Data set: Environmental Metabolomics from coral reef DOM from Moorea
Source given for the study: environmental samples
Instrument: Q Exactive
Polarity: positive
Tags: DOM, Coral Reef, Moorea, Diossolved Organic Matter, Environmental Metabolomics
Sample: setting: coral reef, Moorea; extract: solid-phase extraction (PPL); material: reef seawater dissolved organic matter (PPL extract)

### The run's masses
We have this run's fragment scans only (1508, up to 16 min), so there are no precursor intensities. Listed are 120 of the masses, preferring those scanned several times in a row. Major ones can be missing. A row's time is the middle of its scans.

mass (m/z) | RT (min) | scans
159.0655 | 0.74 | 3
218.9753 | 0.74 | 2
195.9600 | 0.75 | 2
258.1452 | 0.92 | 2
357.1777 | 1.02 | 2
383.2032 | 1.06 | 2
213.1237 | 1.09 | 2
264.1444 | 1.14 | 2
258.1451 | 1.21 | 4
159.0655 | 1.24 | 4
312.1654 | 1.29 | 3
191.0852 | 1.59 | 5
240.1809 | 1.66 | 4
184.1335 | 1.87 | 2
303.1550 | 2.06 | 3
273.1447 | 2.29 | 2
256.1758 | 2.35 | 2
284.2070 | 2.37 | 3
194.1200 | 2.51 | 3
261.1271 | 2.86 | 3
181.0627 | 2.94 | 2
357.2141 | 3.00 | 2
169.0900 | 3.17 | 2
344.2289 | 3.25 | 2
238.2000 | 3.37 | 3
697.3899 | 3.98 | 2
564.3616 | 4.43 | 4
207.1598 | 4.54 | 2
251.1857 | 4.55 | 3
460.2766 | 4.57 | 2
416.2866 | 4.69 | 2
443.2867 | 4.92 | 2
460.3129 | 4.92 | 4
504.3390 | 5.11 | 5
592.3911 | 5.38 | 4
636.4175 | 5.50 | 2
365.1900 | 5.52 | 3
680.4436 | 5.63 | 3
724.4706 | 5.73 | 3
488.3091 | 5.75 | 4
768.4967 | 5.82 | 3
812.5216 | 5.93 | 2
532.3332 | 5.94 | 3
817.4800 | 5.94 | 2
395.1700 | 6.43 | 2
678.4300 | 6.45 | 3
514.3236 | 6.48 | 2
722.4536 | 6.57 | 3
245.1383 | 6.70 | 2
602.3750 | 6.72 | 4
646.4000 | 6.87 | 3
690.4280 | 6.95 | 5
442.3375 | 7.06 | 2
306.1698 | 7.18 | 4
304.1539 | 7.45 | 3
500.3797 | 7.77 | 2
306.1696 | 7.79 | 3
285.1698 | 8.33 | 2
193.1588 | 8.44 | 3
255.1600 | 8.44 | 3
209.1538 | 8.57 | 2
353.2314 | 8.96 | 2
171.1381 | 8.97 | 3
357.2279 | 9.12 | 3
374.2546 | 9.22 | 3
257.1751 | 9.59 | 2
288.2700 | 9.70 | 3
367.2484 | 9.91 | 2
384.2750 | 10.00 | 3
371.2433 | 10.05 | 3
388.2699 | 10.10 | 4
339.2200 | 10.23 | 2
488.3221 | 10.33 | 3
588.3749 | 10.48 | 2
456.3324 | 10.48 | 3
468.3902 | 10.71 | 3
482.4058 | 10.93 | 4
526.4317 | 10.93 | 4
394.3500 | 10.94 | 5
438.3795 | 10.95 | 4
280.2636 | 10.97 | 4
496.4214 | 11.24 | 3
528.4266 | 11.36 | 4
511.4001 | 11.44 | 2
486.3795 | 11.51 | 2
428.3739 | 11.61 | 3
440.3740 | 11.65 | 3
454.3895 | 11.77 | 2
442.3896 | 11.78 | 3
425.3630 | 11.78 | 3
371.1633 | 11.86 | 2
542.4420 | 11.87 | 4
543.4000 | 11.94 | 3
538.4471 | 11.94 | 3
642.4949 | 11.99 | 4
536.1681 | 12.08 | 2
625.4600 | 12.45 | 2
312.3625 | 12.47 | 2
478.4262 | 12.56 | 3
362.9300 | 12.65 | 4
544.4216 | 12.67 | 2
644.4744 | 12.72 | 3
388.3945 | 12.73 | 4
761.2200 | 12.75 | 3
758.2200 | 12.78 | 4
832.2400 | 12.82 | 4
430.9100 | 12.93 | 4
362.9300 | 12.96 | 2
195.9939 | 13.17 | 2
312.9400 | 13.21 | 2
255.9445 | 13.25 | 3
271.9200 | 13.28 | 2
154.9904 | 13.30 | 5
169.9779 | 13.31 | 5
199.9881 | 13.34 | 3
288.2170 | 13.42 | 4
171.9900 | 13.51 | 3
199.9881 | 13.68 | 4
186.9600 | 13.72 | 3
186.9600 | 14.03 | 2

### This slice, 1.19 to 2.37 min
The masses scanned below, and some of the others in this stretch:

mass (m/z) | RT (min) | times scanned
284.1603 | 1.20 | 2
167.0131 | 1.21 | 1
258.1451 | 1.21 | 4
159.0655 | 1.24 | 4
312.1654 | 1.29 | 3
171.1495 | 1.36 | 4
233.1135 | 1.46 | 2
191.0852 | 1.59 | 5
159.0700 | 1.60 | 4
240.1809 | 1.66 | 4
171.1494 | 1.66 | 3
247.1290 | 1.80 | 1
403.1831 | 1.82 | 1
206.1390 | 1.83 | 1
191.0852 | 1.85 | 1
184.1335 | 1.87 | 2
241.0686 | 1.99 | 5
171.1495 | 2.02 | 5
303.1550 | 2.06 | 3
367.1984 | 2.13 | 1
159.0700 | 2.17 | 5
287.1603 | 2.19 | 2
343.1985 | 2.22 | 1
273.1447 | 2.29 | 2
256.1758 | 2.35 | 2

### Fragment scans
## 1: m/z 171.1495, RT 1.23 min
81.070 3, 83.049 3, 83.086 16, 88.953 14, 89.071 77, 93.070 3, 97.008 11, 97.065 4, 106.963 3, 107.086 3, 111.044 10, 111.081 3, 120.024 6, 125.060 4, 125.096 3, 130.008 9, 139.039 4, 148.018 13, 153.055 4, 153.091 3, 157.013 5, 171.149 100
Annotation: Likely formula C9H18N2O ([M+H]+, ion C9H19N2O+).
Assigned peaks:
  171.149 precursor
  111.081 C7H11O+ loss of C2H8N2
  97.065 C6H9O+ loss of C3H10N2
  89.071 C3H9N2O+ loss of C6H10
  83.086 C6H11+ loss of C3H8N2O
  83.049 C5H7O+ loss of C4H12N2

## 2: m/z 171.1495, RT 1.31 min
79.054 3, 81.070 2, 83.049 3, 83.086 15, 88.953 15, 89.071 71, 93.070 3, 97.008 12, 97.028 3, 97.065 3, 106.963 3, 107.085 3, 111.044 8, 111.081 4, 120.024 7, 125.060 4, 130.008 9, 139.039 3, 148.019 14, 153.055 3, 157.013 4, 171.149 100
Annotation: Likely formula C9H18N2O ([M+H]+, ion C9H19N2O+).
Assigned peaks:
  171.149 precursor
  111.081 C7H11O+ loss of C2H8N2
  97.065 C6H9O+ loss of C3H10N2
  93.070 C7H9+
  89.071 C3H9N2O+ loss of C6H10
  83.086 C6H11+ loss of C3H8N2O

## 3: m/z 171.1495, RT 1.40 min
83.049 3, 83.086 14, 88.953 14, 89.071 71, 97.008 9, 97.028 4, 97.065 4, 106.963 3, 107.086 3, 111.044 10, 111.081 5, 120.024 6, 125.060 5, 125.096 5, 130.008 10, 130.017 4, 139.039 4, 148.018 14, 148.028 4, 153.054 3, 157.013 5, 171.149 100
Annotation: Likely formula C9H18N2O ([M+H]+, ion C9H19N2O+).
Assigned peaks:
  171.149 precursor
  125.096 C8H13O+ loss of CH6N2
  111.081 C7H11O+ loss of C2H8N2
  107.086 C8H11+
  97.065 C6H9O+ loss of C3H10N2
  89.071 C3H9N2O+ loss of C6H10
  83.086 C6H11+ loss of C3H8N2O
  83.049 C5H7O+ loss of C4H12N2

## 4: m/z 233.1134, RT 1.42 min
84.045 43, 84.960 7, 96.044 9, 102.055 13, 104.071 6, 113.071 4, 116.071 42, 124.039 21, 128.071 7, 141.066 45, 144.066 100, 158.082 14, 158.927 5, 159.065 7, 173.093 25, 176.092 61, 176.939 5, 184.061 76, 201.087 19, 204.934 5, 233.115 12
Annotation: Likely formula C9H16N2O5 ([M+H]+, ion C9H17N2O5+). Class: Carboxylic acids and derivatives.
Assigned peaks:
  233.115 precursor
  201.087 C8H13N2O4+ loss of CH4O
  184.061 C8H10NO4+
  176.092 C7H14NO4+ loss of C2H3NO
  173.093 C7H13N2O3+ loss of C2H4O2
  159.065 C7H11O4+ loss of C2H6N2O
  158.082 C7H12NO3+ loss of C2H5NO2
  144.066 C6H10NO3+ loss of C3H7NO2
  141.066 C6H9N2O2+ loss of C3H8O3
  128.071 C6H10NO2+
  124.039 C6H6NO2+
  116.071 C5H10NO2+
  113.071 C5H9N2O+
  104.071 C4H10NO2+
  102.055 C4H8NO2+
  96.044 C5H6NO+
  84.045 C4H6NO+

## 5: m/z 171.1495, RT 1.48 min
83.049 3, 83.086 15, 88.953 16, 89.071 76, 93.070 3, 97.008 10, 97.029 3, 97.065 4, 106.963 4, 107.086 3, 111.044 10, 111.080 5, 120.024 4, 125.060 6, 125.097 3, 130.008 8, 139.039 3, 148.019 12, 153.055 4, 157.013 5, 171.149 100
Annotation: Likely formula C9H18N2O ([M+H]+, ion C9H19N2O+).
Assigned peaks:
  171.149 precursor
  111.080 C7H11O+ loss of C2H8N2
  107.086 C8H11+
  97.065 C6H9O+ loss of C3H10N2
  89.071 C3H9N2O+ loss of C6H10
  83.086 C6H11+ loss of C3H8N2O

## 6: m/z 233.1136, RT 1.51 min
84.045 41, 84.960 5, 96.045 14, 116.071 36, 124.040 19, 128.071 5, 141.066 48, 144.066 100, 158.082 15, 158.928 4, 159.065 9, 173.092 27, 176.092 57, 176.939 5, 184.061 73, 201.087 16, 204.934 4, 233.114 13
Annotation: Likely formula C9H16N2O5 ([M+H]+, ion C9H17N2O5+). Class: Carboxylic acids and derivatives.
Assigned peaks:
  233.114 precursor
  201.087 C8H13N2O4+ loss of CH4O
  184.061 C8H10NO4+
  176.092 C7H14NO4+ loss of C2H3NO
  173.092 C7H13N2O3+ loss of C2H4O2
  159.065 C7H11O4+ loss of C2H6N2O
  158.082 C7H12NO3+ loss of C2H5NO2
  144.066 C6H10NO3+ loss of C3H7NO2
  141.066 C6H9N2O2+ loss of C3H8O3
  128.071 C6H10NO2+
  124.040 C6H6NO2+
  116.071 C5H10NO2+
  96.045 C5H6NO+
  84.045 C4H6NO+

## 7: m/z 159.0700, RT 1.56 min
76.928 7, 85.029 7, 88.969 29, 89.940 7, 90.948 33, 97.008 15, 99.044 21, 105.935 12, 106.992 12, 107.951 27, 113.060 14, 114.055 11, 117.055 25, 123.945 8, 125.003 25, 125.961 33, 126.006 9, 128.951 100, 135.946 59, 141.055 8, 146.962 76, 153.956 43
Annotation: Likely inorganic or metal-containing ion. A better scan would help confirm this.

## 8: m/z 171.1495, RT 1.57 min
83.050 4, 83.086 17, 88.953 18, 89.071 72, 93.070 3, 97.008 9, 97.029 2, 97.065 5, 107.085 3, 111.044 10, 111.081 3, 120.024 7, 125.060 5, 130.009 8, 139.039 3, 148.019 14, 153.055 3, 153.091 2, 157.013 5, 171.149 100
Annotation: Likely formula C9H18N2O ([M+H]+, ion C9H19N2O+).
Assigned peaks:
  171.149 precursor
  111.081 C7H11O+ loss of C2H8N2
  107.085 C8H11+
  97.065 C6H9O+ loss of C3H10N2
  93.070 C7H9+
  89.071 C3H9N2O+ loss of C6H10
  83.086 C6H11+ loss of C3H8N2O
  83.050 C5H7O+ loss of C4H12N2

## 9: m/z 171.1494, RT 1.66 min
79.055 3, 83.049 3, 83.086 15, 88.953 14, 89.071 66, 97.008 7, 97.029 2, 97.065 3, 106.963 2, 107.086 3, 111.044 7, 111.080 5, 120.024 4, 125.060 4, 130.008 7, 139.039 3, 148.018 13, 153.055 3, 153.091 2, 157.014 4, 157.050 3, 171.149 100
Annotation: Likely formula C9H18N2O ([M+H]+, ion C9H19N2O+).
Assigned peaks:
  171.149 precursor
  111.080 C7H11O+ loss of C2H8N2
  107.086 C8H11+
  97.065 C6H9O+ loss of C3H10N2
  89.071 C3H9N2O+ loss of C6H10
  83.086 C6H11+ loss of C3H8N2O
  83.049 C5H7O+ loss of C4H12N2
  79.055 C6H7+

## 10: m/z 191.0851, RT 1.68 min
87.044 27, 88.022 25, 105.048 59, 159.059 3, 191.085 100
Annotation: Likely formula C7H14N2O2S ([M+H]+, ion C7H15N2O2S+). Class: Carboxylic acids and derivatives.
Assigned peaks:
  191.085 precursor
  159.059 C6H11N2OS+ loss of CH4O
  105.048 C3H9N2S+ loss of C4H6O2
  88.022 C3H6NS+
  87.044 C4H7O2+

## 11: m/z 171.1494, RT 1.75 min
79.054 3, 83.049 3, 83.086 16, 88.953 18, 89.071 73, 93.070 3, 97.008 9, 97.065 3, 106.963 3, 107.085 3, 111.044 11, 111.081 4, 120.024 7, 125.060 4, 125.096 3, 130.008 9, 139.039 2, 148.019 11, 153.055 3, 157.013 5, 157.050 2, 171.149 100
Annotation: Likely formula C9H18N2O ([M+H]+, ion C9H19N2O+).
Assigned peaks:
  171.149 precursor
  111.081 C7H11O+ loss of C2H8N2
  93.070 C7H9+
  89.071 C3H9N2O+ loss of C6H10
  83.086 C6H11+ loss of C3H8N2O
  83.049 C5H7O+ loss of C4H12N2
  79.054 C6H7+

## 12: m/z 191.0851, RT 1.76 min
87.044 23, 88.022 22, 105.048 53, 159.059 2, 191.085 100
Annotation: Likely formula C7H14N2O2S ([M+H]+, ion C7H15N2O2S+).
Assigned peaks:
  191.085 precursor
  159.059 C6H11N2OS+ loss of CH4O
  105.048 C3H9N2S+ loss of C4H6O2
  88.022 C3H6NS+
  87.044 C4H7O2+

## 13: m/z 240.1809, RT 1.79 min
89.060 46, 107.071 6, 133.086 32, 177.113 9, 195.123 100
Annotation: Likely 3,6,9,12-Tetraoxatetradecan-1-ol, CCOCCOCCOCCOCCO (C10H22O5, [M+NH4]+). Class: Organooxygen compounds.
Assigned peaks:
  195.123 C8H19O5+ loss of C2H7N
  177.113 C8H17O4+
  107.071 C4H11O3+
  89.060 C4H9O2+
Ranked candidates for C10H22O5 [M+NH4]+:
  3,6,9,12-Tetraoxatetradecan-1-ol, CCOCCOCCOCCOCCO 73%
  other 27%

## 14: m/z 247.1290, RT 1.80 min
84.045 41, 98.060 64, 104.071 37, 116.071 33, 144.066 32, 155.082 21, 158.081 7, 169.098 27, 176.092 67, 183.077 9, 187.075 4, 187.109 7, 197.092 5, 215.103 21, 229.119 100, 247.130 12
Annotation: Likely formula C10H18N2O5 ([M+H]+, ion C10H19N2O5+). Class: Carboxylic acids and derivatives.
Assigned peaks:
  247.130 precursor
  229.119 C10H17N2O4+ loss of H2O
  215.103 C9H15N2O4+ loss of CH4O
  197.092 C9H13N2O3+
  183.077 C8H11N2O3+
  176.092 C7H14NO4+ loss of C3H5NO
  169.098 C8H13N2O2+ loss of C2H6O3
  158.081 C7H12NO3+ loss of C3H7NO2
  155.082 C7H11N2O2+ loss of C3H8O3
  144.066 C6H10NO3+
  116.071 C5H10NO2+
  104.071 C4H10NO2+
  98.060 C5H8NO+
  84.045 C4H6NO+

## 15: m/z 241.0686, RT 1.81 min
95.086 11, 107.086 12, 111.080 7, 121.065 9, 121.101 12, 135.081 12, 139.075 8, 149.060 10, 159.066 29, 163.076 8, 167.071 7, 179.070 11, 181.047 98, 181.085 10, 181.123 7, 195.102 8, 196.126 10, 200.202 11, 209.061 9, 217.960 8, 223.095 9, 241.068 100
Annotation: Tentatively triacetin, CC(=O)OCC(COC(C)=O)OC(C)=O (C9H14O6, [M+Na]+).
Assigned peaks:
  241.068 precursor
  181.047 C7H10NaO4+ loss of C2H4O2
  167.071 C9H11O3+
  159.066 C7H11O4+ loss of C2H3NaO2
  149.060 C9H9O2+
  139.075 C8H11O2+
  121.065 C8H9O+
  111.080 C7H11O+
  95.086 C7H11+
Ranked candidates for C9H14O6 [M+Na]+:
  triacetin, CC(=O)OCC(COC(C)=O)OC(C)=O 56%
  3-acetyloxy-2-(acetyloxymethyl)-2-methylpropanoic acid, CC(=O)OCC(C)(COC(C)=O)C(=O)O 5%
  other 39%

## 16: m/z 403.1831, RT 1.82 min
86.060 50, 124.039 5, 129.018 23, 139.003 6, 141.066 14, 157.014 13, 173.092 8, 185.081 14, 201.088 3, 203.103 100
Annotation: Likely formula C16H26N4O8 ([M+H]+, ion C16H27N4O8+). Class: Carboxylic acids and derivatives.
Assigned peaks:
  203.103 C8H15N2O4+
  185.081 C9H13O4+
  173.092 C7H13N2O3+
  157.014 C6H5O5+
  141.066 C6H9N2O2+
  129.018 C5H5O4+
  124.039 C6H6NO2+
  86.060 C4H8NO+

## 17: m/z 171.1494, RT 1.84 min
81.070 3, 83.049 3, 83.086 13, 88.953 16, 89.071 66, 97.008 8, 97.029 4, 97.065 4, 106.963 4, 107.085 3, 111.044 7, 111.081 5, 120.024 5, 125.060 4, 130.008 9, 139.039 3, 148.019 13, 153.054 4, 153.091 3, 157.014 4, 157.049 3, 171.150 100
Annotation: Likely formula C9H18N2O ([M+H]+, ion C9H19N2O+).
Assigned peaks:
  171.150 precursor
  111.081 C7H11O+ loss of C2H8N2
  107.085 C8H11+
  97.065 C6H9O+ loss of C3H10N2
  89.071 C3H9N2O+ loss of C6H10
  83.086 C6H11+ loss of C3H8N2O
  83.049 C5H7O+ loss of C4H12N2

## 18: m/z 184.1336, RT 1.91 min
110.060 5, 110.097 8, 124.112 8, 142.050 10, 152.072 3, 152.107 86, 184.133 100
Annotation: Likely formula C10H17NO2 ([M+H]+, ion C10H18NO2+).
Assigned peaks:
  184.133 precursor
  152.107 C9H14NO+ loss of CH4O
  124.112 C8H14N+ loss of C2H4O2
  110.097 C7H12N+ loss of C3H6O2
  110.060 C6H8NO+ loss of C4H10O

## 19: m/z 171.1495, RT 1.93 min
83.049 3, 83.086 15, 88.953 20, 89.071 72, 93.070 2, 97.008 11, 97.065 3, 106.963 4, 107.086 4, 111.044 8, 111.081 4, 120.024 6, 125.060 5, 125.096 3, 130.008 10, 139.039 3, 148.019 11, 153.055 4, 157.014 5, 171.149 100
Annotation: Likely formula C9H18N2O ([M+H]+, ion C9H19N2O+).
Assigned peaks:
  171.149 precursor
  111.081 C7H11O+ loss of C2H8N2
  107.086 C8H11+
  97.065 C6H9O+ loss of C3H10N2
  89.071 C3H9N2O+ loss of C6H10
  83.086 C6H11+ loss of C3H8N2O

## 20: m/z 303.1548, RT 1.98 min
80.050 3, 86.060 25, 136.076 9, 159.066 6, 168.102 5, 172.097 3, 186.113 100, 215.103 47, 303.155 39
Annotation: Best ion formula, uncertain: C13H23N2O6+. This ion alone may not settle the call.
Assigned peaks:
  303.155 precursor
  215.103 C9H15N2O4+ loss of C4H8O2
  186.113 C9H16NO3+
  168.102 C9H14NO2+
  159.066 C7H11O4+
  136.076 C8H10NO+
  86.060 C4H8NO+

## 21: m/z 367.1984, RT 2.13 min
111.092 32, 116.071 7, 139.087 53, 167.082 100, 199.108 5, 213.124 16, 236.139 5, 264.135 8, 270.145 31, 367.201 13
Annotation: Likely formula C17H26N4O5 ([M+H]+, ion C17H27N4O5+). Class: Carboxylic acids and derivatives.
Assigned peaks:
  367.201 precursor
  270.145 C12H20N3O4+ loss of C5H7NO
  264.135 C13H18N3O3+
  236.139 C12H18N3O2+
  213.124 C10H17N2O3+
  199.108 C9H15N2O3+
  167.082 C8H11N2O2+
  139.087 C7H11N2O+
  116.071 C5H10NO2+
  111.092 C6H11N2+

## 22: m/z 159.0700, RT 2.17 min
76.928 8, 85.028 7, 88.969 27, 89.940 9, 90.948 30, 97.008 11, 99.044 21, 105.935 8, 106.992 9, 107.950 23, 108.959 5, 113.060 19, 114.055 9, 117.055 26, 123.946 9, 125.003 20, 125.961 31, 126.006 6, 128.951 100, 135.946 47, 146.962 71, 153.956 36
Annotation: Likely inorganic or metal-containing ion. A better scan would help confirm this.

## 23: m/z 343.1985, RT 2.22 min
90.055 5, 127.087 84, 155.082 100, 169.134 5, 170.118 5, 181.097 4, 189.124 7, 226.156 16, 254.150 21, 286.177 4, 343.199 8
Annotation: Likely formula C15H26N4O5 ([M+H]+, ion C15H27N4O5+). Class: Polypeptides.
Assigned peaks:
  343.199 precursor
  286.177 C13H24N3O4+ loss of C2H3NO
  254.150 C12H20N3O3+ loss of C3H7NO2
  226.156 C11H20N3O2+
  189.124 C8H17N2O3+
  170.118 C9H16NO2+
  169.134 C9H17N2O+
  155.082 C7H11N2O2+
  127.087 C6H11N2O+
  90.055 C3H8NO2+
Ranked candidates for C15H26N4O5 [M+H]+:
  CC(C)CC(NC(=O)C1CCCN1C(=O)CN)C(=O)NCC(=O)O (in silico) 11%
  other 89%

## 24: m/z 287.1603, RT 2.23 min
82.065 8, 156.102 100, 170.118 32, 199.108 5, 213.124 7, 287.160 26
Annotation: Best ion formula, uncertain: C13H23N2O5+. This ion alone may not settle the call.
Assigned peaks:
  287.160 precursor
  213.124 C10H17N2O3+ loss of C3H6O2
  199.108 C9H15N2O3+ loss of C4H8O2
  170.118 C9H16NO2+
  156.102 C8H14NO2+
  82.065 C5H8N+

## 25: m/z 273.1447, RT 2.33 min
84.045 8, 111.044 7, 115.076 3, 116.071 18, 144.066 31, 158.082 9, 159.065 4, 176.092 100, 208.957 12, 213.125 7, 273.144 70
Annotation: Likely formula C12H20N2O5 ([M+H]+, ion C12H21N2O5+). Class: Carboxylic acids and derivatives.
Assigned peaks:
  273.144 precursor
  176.092 C7H14NO4+ loss of C5H7NO
  158.082 C7H12NO3+
  144.066 C6H10NO3+
  116.071 C5H10NO2+
  111.044 C6H7O2+
  84.045 C4H6NO+
Ranked candidates for C12H20N2O5 [M+H]+:
  COC(=O)CCC(NC(=O)C1CCCN1)C(=O)OC (in silico) 18%
  other 82%

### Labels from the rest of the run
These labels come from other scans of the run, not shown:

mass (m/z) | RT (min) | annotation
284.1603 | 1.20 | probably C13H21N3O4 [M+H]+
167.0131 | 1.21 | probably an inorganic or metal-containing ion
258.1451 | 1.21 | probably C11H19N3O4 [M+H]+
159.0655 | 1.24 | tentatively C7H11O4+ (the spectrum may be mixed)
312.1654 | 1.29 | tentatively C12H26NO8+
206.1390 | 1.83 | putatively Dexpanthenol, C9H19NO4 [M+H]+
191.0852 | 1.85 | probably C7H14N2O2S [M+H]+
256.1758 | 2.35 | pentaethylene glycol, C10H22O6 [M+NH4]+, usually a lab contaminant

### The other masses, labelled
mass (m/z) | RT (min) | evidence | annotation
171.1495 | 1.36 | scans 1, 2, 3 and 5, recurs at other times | probably C9H18N2O [M+H]+ (perhaps background, or a peak's tail)
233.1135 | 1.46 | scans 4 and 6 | probably C9H16N2O5 [M+H]+
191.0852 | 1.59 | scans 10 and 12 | probably C7H14N2O2S [M+H]+
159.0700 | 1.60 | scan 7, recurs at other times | probably an inorganic or metal-containing ion (perhaps background, or a peak's tail)
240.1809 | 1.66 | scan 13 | likely 3,6,9,12-Tetraoxatetradecan-1-ol, C10H22O5 [M+NH4]+, usually a lab contaminant
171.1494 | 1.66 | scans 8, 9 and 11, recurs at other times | probably C9H18N2O [M+H]+ (perhaps background, or a peak's tail)
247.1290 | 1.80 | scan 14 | probably C10H18N2O5 [M+H]+
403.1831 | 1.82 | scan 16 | probably C16H26N4O8 [M+H]+
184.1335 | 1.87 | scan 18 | probably C10H17NO2 [M+H]+
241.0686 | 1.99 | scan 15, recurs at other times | tentatively triacetin, C9H14O6 [M+Na]+ (perhaps background, or a peak's tail)
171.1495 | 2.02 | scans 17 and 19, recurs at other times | probably C9H18N2O [M+H]+ (perhaps background, or a peak's tail)
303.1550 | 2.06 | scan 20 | tentatively C13H23N2O6+
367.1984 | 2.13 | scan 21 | probably C17H26N4O5 [M+H]+
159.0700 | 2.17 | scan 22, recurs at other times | probably an inorganic or metal-containing ion (perhaps background, or a peak's tail)
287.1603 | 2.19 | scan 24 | tentatively C13H23N2O5+
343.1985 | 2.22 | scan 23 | probably C15H26N4O5 [M+H]+
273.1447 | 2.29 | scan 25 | probably C12H20N2O5 [M+H]+